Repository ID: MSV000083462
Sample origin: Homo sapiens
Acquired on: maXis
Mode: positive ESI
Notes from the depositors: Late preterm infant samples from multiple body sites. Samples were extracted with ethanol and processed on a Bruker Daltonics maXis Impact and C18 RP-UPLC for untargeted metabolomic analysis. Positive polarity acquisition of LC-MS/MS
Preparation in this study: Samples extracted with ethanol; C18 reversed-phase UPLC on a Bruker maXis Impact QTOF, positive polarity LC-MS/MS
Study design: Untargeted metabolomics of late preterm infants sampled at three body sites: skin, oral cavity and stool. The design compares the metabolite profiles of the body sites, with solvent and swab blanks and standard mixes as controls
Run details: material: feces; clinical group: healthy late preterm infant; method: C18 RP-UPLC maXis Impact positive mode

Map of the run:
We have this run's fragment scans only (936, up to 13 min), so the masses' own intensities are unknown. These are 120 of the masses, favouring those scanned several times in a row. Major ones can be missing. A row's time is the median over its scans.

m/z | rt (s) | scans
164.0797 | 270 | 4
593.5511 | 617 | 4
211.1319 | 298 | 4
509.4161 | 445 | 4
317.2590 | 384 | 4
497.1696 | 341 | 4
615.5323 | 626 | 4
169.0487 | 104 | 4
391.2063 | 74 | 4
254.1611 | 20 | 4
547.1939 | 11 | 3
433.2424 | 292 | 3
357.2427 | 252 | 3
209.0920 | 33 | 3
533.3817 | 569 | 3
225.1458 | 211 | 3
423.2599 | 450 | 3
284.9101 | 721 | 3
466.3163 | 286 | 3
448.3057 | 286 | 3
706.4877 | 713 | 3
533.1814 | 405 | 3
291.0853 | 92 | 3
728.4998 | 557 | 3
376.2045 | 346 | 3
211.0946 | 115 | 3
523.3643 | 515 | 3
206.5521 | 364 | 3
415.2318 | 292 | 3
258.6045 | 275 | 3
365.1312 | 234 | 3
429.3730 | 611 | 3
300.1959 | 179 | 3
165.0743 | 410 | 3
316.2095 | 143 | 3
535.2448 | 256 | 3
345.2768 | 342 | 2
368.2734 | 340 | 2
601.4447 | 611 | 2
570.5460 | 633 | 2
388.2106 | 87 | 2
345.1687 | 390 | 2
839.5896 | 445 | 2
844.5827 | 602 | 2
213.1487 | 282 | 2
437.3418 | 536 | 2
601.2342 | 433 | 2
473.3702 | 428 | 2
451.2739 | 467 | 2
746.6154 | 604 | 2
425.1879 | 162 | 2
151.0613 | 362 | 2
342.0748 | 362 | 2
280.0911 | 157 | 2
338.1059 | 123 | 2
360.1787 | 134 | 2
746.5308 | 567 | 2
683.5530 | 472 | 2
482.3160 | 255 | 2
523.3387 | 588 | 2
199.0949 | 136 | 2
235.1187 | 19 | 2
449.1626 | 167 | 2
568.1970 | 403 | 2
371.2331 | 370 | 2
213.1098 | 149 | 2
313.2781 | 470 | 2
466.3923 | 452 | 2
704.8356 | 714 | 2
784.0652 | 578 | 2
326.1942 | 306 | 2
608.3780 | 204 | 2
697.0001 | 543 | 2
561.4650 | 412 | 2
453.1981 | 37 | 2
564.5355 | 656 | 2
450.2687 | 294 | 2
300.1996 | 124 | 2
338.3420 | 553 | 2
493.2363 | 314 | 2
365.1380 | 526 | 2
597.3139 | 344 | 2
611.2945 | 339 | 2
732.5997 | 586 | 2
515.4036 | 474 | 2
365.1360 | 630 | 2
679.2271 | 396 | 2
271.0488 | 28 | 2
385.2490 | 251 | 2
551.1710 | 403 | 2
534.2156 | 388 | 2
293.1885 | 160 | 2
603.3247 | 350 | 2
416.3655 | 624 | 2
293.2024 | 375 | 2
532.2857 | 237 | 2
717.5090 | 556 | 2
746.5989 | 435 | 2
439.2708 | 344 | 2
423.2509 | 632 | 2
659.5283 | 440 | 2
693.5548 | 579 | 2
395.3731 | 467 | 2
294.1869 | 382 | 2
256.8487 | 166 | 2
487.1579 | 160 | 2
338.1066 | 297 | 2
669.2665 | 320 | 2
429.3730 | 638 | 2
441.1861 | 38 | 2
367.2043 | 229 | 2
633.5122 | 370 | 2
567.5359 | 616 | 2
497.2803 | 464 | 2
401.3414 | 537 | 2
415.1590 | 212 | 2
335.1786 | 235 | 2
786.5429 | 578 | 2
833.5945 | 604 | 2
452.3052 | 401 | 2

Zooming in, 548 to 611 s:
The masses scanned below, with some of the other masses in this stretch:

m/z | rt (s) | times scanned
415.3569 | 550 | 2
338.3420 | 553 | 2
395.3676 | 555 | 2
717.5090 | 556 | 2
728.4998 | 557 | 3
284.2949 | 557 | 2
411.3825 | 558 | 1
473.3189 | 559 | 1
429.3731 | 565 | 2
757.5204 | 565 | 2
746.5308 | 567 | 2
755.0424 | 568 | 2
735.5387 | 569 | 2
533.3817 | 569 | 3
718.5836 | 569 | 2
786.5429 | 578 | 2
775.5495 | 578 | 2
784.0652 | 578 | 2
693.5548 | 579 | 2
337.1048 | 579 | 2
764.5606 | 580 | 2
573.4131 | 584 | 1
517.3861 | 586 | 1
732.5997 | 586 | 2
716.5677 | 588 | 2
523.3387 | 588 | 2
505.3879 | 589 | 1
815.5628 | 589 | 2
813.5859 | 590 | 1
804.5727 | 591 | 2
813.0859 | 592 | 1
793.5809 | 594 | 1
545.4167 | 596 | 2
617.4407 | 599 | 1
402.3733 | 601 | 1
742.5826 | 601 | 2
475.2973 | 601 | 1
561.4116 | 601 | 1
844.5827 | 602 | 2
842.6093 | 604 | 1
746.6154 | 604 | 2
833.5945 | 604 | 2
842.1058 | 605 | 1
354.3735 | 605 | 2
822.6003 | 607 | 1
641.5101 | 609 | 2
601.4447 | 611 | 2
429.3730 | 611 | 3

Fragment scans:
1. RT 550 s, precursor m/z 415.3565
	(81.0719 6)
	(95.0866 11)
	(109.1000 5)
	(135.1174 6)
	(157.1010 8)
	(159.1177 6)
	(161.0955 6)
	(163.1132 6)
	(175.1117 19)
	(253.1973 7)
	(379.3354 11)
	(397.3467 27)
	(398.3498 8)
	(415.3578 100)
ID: Likely formula C28H46O2 ([M+H]+, ion C28H47O2+). A better scan would help confirm this. Confidence 0.77.
Possible structures for C28H46O2 [M+H]+ (probability):
CC(C)C(C)CCC(C)C1CCC2C3C(C=O)=C4CC(O)CCC4(C)C3CCC12C (16%)
CCC(CCCC1CCC2C3C(=O)C=C4CC(O)CCC4(C)C3CCC12C)C(C)C (9%)
CC(CCCC(C)(C)C)C1CCC2C3C(=O)C=C4CC(O)CCC4(C)C3CCC12C (7%)
7-Ketocampesterol, CC(C)C(C)CCC(C)C1CCC2C3C(=O)C=C4CC(O)CCC4(C)C3CCC12C (6%)
C=C1C(O)CC(=CC=C2CCCC3(C)C2CCC3C(C)CCCC(C)(C)C)CC1O (4%)
none of these (58%)
Fragment ions:
415.3578 C28H47O2+ precursor
397.3467 C28H45O+ (H2O lost)
379.3354 C28H43+ (2 H2O lost)
175.1117 C12H15O+
161.0955 C11H13O+
159.1177 C12H15+
157.1010 C12H13+
135.1174 C10H15+
109.1000 C8H13+
95.0866 C7H11+

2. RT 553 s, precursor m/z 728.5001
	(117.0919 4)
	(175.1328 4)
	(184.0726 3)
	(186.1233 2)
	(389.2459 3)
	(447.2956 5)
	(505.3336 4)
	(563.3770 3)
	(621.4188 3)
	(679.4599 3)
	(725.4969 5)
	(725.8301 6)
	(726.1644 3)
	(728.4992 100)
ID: Low-mass fragments fit 117.0919 C6H13O2+. No confident formula. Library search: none.

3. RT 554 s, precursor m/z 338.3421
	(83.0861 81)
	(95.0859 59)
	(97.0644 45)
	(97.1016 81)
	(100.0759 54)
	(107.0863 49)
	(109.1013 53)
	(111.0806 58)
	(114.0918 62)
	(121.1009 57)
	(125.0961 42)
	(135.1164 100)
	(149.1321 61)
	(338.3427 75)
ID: Likely formula C22H43NO ([M+H]+, ion C22H44NO+). Confidence 0.97. Likely class: Fatty Acyls.
Fragment ions:
338.3427 C22H44NO+ precursor
149.1321 C11H17+
135.1164 C10H15+
125.0961 C8H13O+
121.1009 C9H13+
114.0918 C6H12NO+
111.0806 C7H11O+
109.1013 C8H13+
107.0863 C8H11+
100.0759 C5H10NO+
97.1016 C7H13+
97.0644 C6H9O+
95.0859 C7H11+
83.0861 C6H11+

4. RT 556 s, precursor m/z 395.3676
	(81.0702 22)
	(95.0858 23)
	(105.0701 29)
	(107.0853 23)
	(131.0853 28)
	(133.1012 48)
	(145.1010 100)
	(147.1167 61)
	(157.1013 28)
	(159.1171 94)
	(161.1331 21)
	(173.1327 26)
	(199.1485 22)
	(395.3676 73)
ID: Tentative composition C29H47+. Confidence 0.88.
Possible structures (probability):
Ikshusterol, CCC(CCC(C)C1CCC2C3C(O)C=C4CC(O)CCC4(C)C3CCC12C)C(C)C as [M+H-2H2O]+ (19%)
Stigmast-4-ene-3,6-diol, CCC(CCC(C)C1CCC2C3CC(O)C4=CC(O)CCC4(C)C3CCC12C)C(C)C as [M+H-2H2O]+ (4%)
CCC(CCC(C)C1CCC2C3C=CC4=CC=CCC4(C)C3CCC12C)C(C)C as [M+H]+ (4%)
none of these (73%)
Fragment ions:
395.3676 C29H47+ precursor
199.1485 C15H19+
173.1327 C13H17+
161.1331 C12H17+
159.1171 C12H15+
157.1013 C12H13+
147.1167 C11H15+
145.1010 C11H13+
133.1012 C10H13+
131.0853 C10H11+
107.0853 C8H11+
105.0701 C8H9+
95.0858 C7H11+
81.0702 C6H9+

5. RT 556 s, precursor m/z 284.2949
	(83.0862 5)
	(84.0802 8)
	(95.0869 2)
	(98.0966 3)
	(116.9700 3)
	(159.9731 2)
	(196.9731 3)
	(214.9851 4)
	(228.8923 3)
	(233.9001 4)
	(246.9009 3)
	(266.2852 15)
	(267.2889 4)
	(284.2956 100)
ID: Likely formula C18H37NO ([M+H]+, ion C18H38NO+). Confidence 0.87.
Fragment ions:
284.2956 C18H38NO+ precursor
266.2852 C18H36N+ (H2O lost)
98.0966 C6H12N+
84.0802 C5H10N+
83.0862 C6H11+

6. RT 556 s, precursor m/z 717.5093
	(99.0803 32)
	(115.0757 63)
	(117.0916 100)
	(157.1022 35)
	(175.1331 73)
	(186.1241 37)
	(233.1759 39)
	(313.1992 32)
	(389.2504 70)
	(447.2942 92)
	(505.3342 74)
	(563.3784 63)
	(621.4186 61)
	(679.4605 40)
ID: Low-mass fragments fit 157.1022 C12H13+, 117.0916 C6H13O2+. No confident formula. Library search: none.

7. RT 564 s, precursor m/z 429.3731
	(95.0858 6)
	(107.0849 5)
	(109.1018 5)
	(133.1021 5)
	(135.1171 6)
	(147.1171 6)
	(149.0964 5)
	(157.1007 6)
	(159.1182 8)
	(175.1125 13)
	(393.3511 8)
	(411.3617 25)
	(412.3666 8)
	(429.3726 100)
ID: [M+H]+ of C29H48O2; a weak lead is CCC(CCC(C)C1CCC2C3C(=O)C=C4CC(O)CCC4(C)C3CCC12C)C(C)C or something close to it. Confidence 0.50.
Possible structures for C29H48O2 [M+H]+ (probability):
CCC(CCC(C)C1CCC2C3C(=O)C=C4CC(O)CCC4(C)C3CCC12C)C(C)C (24%)
6alpha-hydroxystigmast-4-en-3-one, CCC(CCC(C)C1CCC2C3CC(O)C4=CC(=O)CCC4(C)C3CCC12C)C(C)C (10%)
CCC(CCC(C)C1CCC2C3C(C=O)=C4CC(O)CCC4(C)C3CCC12C)C(C)C (5%)
none of these (61%)
Fragment ions:
429.3726 C29H49O2+ precursor
411.3617 C29H47O+ (H2O lost)
393.3511 C29H45+ (2 H2O lost)
175.1125 C12H15O+
157.1007 C12H13+
149.0964 C10H13O+
147.1171 C11H15+
135.1171 C10H15+
133.1021 C10H13+
109.1018 C8H13+
107.0849 C8H11+
95.0858 C7H11+

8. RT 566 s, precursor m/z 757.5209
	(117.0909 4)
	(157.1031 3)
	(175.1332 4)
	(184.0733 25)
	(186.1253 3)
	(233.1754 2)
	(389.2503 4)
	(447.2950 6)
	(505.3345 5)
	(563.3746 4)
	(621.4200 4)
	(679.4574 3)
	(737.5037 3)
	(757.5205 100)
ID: Tentative composition C42H75N2NaO6P+. Another ion of the same compound would help confirm this. Confidence 0.75.
Fragment ions:
757.5205 C42H75N2NaO6P+ precursor
505.3345 C23H51N2NaO6P+
389.2503 C27H33O2+
186.1253 C11H17NNa+
175.1332 C9H19O3+
117.0909 C6H13O2+

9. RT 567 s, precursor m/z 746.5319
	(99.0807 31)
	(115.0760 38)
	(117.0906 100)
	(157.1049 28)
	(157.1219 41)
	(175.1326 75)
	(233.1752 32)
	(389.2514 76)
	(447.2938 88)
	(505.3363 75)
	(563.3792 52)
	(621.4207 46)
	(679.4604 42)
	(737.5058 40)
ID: Low-mass fragments fit 115.0760 C6H11O2+. No confident formula. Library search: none.

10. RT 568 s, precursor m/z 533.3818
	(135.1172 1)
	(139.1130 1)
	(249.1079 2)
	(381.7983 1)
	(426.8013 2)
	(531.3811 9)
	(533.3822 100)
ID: Tentative composition C30H54NaO6+. Another ion of the same compound would help confirm this.

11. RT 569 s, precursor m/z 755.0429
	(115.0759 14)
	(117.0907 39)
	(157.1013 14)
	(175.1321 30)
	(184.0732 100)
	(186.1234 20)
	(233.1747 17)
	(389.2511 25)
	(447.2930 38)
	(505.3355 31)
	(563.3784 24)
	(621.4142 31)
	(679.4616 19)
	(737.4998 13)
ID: Low-mass fragments fit 157.1013 C12H13+, 115.0759 C6H11O2+. No confident formula. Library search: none.

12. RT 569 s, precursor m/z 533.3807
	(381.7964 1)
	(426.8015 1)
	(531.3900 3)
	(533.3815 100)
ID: Tentative composition C30H54NaO6+. Another ion of the same compound would help confirm this.

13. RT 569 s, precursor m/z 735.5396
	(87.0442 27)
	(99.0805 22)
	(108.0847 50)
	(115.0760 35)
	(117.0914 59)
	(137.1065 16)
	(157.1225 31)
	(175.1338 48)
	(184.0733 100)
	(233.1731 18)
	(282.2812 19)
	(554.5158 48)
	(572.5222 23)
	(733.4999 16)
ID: Tentative composition C42H76N2O6P+. A better scan would help confirm this. Confidence 0.77.
Fragment ions:
282.2812 C18H36NO+
184.0733 C5H15NO4P+
175.1338 C9H19O3+
157.1225 C9H17O2+
137.1065 C8H13N2+
117.0914 C6H13O2+
115.0760 C6H11O2+
99.0805 C6H11O+
87.0442 C4H7O2+

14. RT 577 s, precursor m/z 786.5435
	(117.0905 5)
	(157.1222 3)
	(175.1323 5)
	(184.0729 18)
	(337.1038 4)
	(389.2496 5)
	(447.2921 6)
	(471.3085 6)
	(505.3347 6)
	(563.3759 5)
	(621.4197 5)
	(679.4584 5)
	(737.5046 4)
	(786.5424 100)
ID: Tentative composition C44H78NNaO7P+. Another ion of the same compound would help confirm this. Confidence 0.76.
Fragment ions:
786.5424 C44H78NNaO7P+ precursor
621.4197 C35H60NO6P+•
175.1323 C9H19O3+
157.1222 C9H17O2+
117.0905 C6H13O2+

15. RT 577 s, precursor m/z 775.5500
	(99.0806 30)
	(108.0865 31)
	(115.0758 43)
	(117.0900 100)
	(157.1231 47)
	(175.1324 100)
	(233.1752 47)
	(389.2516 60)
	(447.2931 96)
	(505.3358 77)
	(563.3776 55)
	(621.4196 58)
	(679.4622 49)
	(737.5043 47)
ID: Low-mass fragments fit 157.1231 C9H17O2+. No confident formula. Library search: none.

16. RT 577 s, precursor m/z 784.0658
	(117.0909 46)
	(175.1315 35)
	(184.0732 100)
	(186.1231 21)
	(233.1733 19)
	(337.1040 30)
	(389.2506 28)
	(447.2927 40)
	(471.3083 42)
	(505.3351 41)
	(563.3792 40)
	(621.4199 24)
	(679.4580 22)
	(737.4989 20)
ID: No confident formula. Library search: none.

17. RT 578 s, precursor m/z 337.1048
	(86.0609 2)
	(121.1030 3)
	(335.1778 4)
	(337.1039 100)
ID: Tentative composition C18H18NaO5+. A better scan would help confirm this.

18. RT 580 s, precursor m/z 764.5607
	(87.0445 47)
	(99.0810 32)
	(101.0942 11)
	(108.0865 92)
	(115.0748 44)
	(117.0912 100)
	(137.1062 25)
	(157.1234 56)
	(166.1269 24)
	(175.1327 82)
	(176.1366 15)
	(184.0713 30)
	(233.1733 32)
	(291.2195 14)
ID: Likely the lipid PC O-36:6 (C44H78NO7P, [M+H]+). A better scan would help confirm this. Confidence 0.73.
Fragment ions:
291.2195 C18H29NO2+•
233.1733 C12H25O4+
175.1327 C9H19O3+
157.1234 C9H17O2+
117.0912 C6H13O2+
115.0748 C6H11O2+
99.0810 C6H11O+
87.0445 C4H7O2+

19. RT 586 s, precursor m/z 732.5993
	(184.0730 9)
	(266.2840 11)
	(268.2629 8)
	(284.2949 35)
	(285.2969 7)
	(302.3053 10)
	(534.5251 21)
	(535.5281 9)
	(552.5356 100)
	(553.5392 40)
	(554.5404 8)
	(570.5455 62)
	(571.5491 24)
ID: Likely formula C41H81NO9 ([M+H]+, ion C41H82NO9+). Confidence 0.99.
Fragment ions:
570.5455 C35H72NO4+
552.5356 C35H70NO3+
534.5251 C35H68NO2+
302.3053 C18H40NO2+
284.2949 C18H38NO+
268.2629 C17H34NO+
266.2840 C18H36N+

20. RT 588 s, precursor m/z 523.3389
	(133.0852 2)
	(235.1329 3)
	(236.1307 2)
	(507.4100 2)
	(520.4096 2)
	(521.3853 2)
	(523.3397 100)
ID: A weak lead: LPG O-20:2, C26H51O8P, [M+H]+. Confidence 0.59.
Fragment ions:
523.3397 C26H52O8P+ precursor
235.1329 C14H19O3+
133.0852 C6H13O3+

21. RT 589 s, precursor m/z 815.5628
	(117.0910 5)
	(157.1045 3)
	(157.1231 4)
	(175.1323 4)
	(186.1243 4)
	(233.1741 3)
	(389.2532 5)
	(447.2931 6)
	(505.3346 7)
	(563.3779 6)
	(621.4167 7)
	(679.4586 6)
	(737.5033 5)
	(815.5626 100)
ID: Tentative composition C46H81NaO8P+. Another ion of the same compound would help confirm this.

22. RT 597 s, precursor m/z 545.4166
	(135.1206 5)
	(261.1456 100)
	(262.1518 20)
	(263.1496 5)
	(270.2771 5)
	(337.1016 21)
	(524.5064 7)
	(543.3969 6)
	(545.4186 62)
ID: Tentative composition C32H58NaO5+. A better scan would help confirm this. Confidence 0.77.
Fragment ions:
545.4186 C32H58NaO5+ precursor
261.1456 C14H22NaO3+

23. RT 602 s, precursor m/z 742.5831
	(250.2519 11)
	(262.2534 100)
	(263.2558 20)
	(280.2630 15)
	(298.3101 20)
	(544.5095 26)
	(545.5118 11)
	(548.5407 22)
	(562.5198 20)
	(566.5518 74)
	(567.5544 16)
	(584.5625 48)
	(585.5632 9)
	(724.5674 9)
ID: Likely formula C42H79NO9 ([M+H]+, ion C42H80NO9+). Confidence 0.88. Likely class: Sphingolipids. A better scan would help confirm this.
Fragment ions:
724.5674 C42H78NO8+ (H2O lost)
584.5625 C36H74NO4+
566.5518 C36H72NO3+
562.5198 C36H68NO3+
548.5407 C36H70NO2+
544.5095 C36H66NO2+
298.3101 C19H40NO+
280.2630 C18H34NO+
262.2534 C18H32N+
250.2519 C17H32N+

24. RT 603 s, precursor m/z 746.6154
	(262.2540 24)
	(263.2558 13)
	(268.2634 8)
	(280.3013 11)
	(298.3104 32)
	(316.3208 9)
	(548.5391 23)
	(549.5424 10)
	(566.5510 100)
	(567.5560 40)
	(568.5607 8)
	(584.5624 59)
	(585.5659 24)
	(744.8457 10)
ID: Likely formula C42H83NO9 ([M+H]+, ion C42H84NO9+). Confidence 0.86.
Fragment ions:
584.5624 C36H74NO4+
566.5510 C36H72NO3+
548.5391 C36H70NO2+
316.3208 C19H42NO2+
298.3104 C19H40NO+
280.3013 C19H38N+
268.2634 C17H34NO+
262.2540 C18H32N+

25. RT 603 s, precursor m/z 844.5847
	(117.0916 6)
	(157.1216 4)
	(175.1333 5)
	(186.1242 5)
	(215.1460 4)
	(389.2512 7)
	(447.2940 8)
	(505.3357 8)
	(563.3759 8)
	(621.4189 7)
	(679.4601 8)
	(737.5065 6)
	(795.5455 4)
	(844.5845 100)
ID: Low-mass fragments fit 117.0916 C6H13O2+. No confident formula. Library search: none.

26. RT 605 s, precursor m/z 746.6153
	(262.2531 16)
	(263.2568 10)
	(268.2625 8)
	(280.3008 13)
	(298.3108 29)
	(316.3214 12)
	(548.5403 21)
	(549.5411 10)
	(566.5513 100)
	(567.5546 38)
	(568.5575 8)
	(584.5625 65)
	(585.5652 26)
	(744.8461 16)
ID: Likely formula C42H83NO9 ([M+H]+, ion C42H84NO9+). Confidence 0.86. Likely class: Sphingolipids.
Fragment ions:
584.5625 C36H74NO4+
566.5513 C36H72NO3+
548.5403 C36H70NO2+
316.3214 C19H42NO2+
298.3108 C19H40NO+
280.3008 C19H38N+
268.2625 C17H34NO+
262.2531 C18H32N+

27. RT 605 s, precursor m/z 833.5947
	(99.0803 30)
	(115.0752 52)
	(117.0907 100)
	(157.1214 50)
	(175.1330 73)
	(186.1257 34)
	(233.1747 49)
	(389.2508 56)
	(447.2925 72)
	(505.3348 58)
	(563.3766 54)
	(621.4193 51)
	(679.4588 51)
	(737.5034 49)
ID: No confident formula. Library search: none.

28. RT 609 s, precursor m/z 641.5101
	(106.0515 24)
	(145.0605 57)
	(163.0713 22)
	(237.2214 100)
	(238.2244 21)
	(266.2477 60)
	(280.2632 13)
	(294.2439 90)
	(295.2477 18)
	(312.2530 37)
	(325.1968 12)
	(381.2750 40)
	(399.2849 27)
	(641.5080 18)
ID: Likely formula C36H68N2O7 ([M+H]+, ion C36H69N2O7+). Confidence 0.99.
Possible structures for C36H68N2O7 [M+H]+ (probability):
Topostin D (D640), CCCCCCCCCCCCCC(CC(=O)NCC(=O)NC(CO)C(=O)O)OC(=O)CCCCCCCCCCCC(C)C (21%)
CC(C)CCCCCCCCCCCC(=O)OC(CCCCCCCCCCC(C)C)CC(=O)NCC(=O)NC(CO)C(=O)O (20%)
NAGlySer 15:0/16:0, CCCCCCCCCCCCCCC(=O)OC(CCCCCCCC)CCCCCCC(=O)NCC(=O)NC(CO)C(=O)O (13%)
none of these (46%)
Fragment ions:
641.5080 C36H69N2O7+ precursor
399.2849 C21H39N2O5+
381.2750 C21H37N2O4+
312.2530 C18H34NO3+
294.2439 C18H32NO2+
280.2632 C18H34NO+
266.2477 C17H32NO+
237.2214 C16H29O+
163.0713 C5H11N2O4+
145.0605 C5H9N2O3+
106.0515 C6H6N2+•

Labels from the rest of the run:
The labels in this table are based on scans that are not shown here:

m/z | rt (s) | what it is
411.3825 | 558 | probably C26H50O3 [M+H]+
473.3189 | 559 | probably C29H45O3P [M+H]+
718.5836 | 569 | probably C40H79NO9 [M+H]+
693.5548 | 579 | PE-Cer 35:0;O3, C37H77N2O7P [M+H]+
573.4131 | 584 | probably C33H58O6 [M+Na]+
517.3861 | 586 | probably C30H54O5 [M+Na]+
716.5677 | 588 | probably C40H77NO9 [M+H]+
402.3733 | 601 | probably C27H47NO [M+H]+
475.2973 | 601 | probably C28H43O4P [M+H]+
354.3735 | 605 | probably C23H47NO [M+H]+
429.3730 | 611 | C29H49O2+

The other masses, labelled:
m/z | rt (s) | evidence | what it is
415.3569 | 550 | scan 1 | probably C28H46O2 [M+H]+
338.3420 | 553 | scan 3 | probably C22H43NO [M+H]+
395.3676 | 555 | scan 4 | tentatively C29H47+
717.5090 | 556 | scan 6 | unassigned
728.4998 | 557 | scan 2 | unassigned
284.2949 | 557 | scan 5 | probably C18H37NO [M+H]+
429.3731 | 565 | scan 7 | tentatively CCC(CCC(C)C1CCC2C3C(=O)C=C4CC(O)CCC4(C)C3CCC12C)C(C)C or an isomer, C29H48O2 [M+H]+
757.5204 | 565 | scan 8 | tentatively C42H75N2NaO6P+
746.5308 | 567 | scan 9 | unassigned
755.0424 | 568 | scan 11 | unassigned
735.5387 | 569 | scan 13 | tentatively C42H76N2O6P+
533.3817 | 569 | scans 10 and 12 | tentatively C30H54NaO6+
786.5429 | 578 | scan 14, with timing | probably [M+Na]+ of the molecule that gives 764.5606 (likely PC O-36:6)
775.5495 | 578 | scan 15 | unassigned
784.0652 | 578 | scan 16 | unassigned
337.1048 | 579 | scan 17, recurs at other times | tentatively C18H18NaO5+ (perhaps background, or a peak's tail)
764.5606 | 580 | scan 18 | likely PC O-36:6, C44H78NO7P [M+H]+
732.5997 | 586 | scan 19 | probably C41H81NO9 [M+H]+
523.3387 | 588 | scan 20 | tentatively LPG O-20:2, C26H51O8P [M+H]+
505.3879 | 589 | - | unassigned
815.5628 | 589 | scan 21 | tentatively C46H81NaO8P+
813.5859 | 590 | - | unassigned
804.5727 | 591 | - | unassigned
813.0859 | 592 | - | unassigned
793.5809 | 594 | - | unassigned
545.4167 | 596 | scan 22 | tentatively C32H58NaO5+
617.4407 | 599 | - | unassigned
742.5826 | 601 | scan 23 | probably C42H79NO9 [M+H]+
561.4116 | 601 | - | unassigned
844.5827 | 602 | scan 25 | unassigned
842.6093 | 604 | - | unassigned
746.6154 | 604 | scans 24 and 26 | probably C42H83NO9 [M+H]+
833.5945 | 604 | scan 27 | unassigned
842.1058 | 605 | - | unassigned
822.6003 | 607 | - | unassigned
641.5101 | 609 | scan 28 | probably C36H68N2O7 [M+H]+
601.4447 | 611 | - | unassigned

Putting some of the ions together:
- At 580 s, 2 masses probably come from one molecule, likely PC O-36:6 (C44H78NO7P): 764.5606 [M+H]+ and 786.5429 [M+Na]+.